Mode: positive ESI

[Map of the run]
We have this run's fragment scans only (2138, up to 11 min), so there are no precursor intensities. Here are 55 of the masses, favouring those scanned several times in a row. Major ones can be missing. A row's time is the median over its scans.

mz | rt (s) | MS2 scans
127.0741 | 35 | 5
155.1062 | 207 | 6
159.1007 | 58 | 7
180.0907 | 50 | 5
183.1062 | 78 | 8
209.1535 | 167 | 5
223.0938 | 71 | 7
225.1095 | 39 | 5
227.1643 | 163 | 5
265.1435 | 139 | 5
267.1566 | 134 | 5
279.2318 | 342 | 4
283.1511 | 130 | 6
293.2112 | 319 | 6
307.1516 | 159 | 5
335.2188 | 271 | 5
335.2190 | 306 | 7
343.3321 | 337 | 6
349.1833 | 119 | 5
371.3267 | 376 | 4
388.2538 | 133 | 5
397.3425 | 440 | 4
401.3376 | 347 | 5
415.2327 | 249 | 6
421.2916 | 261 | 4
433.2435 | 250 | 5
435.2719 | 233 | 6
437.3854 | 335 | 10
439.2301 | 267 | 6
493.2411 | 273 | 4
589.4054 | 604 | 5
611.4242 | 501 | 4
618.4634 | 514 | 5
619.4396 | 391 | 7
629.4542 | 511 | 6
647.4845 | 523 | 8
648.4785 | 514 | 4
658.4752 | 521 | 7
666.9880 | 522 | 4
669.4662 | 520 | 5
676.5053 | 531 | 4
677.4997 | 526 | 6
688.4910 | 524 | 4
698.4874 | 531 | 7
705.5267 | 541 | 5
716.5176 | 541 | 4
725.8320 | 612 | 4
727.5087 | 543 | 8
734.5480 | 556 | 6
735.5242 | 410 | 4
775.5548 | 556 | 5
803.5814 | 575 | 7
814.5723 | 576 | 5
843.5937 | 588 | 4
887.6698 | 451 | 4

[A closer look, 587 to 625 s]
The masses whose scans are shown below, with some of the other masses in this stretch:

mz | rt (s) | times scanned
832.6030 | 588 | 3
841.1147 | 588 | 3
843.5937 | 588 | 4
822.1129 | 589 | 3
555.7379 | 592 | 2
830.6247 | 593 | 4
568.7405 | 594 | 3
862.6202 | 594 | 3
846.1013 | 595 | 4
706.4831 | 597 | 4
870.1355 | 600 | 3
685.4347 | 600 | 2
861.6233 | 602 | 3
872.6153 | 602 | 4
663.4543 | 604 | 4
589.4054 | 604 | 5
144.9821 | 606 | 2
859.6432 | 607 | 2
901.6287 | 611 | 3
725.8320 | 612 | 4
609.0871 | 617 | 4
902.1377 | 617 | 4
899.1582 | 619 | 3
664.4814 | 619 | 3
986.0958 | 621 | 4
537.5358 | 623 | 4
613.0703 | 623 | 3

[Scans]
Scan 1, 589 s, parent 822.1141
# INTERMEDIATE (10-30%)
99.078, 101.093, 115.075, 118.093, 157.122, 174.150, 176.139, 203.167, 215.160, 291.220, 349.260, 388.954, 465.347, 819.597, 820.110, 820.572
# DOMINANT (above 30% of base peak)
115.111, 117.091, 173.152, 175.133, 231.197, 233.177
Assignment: Small ions: 157.122 C9H17O2+, 117.091 C6H13O2+.

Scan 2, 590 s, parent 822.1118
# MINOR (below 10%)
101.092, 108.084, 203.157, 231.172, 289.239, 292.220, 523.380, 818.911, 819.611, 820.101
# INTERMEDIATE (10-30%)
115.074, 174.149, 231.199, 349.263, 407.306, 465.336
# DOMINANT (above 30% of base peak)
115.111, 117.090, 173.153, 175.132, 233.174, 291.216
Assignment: Small ions: 174.149 C9H20NO2+, 173.153 C10H21O2+.

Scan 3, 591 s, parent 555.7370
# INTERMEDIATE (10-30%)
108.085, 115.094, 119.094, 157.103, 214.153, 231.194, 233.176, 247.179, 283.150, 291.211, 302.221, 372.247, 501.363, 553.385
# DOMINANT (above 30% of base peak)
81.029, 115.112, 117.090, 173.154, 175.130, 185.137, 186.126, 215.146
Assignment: Small ions: 173.154 C10H21O2+, 115.112 C7H15O+.

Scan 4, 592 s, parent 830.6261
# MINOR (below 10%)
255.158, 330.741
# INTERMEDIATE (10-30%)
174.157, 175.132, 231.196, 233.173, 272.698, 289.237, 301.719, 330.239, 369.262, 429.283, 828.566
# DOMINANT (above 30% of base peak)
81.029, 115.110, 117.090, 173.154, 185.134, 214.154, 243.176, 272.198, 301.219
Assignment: Small ions: 173.154 C10H21O2+.

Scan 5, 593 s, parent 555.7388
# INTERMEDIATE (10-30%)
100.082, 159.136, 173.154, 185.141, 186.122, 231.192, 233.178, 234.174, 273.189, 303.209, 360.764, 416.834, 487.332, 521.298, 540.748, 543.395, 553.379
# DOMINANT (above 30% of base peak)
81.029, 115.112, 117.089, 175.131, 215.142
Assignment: Small ions: 173.154 C10H21O2+, 115.112 C7H15O+.

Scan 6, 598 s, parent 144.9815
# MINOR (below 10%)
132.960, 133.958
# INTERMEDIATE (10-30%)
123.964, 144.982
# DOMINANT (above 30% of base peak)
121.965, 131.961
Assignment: Likely inorganic or metal-containing ion. Confidence 0.80.

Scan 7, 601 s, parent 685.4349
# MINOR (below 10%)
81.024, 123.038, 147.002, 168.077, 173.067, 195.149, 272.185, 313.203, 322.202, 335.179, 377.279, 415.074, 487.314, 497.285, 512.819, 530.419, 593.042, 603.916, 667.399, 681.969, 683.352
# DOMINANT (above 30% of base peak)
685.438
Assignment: Composition C42H63NaO4P+; not identified further. Another ion of the same compound would help confirm this.

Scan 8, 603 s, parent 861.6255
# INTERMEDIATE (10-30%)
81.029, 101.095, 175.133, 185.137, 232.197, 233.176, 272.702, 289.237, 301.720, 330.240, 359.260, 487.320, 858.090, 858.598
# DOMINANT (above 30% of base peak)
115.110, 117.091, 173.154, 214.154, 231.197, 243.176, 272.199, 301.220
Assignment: Small ions: 173.154 C10H21O2+, 117.091 C6H13O2+.

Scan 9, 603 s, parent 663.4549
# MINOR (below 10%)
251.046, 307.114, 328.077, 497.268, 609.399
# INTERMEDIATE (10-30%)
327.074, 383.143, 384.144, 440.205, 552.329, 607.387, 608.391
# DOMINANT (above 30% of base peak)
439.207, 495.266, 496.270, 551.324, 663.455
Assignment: Composition C42H64O4P+; not identified further. A better scan would help confirm this.

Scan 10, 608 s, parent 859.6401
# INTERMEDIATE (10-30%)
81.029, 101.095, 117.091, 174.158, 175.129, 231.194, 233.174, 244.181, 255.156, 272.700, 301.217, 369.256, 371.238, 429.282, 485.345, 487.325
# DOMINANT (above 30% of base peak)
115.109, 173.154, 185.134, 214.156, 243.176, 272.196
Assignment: Small ions: 173.154 C10H21O2+, 117.091 C6H13O2+.

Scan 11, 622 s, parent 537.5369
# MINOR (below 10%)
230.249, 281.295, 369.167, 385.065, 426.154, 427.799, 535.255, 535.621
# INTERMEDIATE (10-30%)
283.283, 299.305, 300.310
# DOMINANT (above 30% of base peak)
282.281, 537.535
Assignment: Best ion formula, uncertain: C34H69N2O2+. A better scan would help confirm this.

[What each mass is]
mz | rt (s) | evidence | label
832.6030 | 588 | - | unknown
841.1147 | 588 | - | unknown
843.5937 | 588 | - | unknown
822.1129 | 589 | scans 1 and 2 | unknown
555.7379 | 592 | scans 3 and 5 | unknown
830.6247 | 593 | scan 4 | unknown
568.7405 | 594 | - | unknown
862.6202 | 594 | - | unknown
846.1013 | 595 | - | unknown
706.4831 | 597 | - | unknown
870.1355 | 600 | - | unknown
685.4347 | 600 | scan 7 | probably C42H63NaO4P+
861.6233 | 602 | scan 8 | unknown
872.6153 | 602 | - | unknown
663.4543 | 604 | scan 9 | probably C42H64O4P+
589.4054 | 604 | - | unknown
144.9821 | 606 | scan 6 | probably an inorganic or metal-containing ion
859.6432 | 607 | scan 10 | unknown
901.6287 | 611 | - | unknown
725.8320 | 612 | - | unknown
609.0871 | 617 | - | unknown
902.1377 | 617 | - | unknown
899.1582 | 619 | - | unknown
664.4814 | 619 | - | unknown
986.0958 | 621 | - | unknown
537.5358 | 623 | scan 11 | tentatively C34H69N2O2+
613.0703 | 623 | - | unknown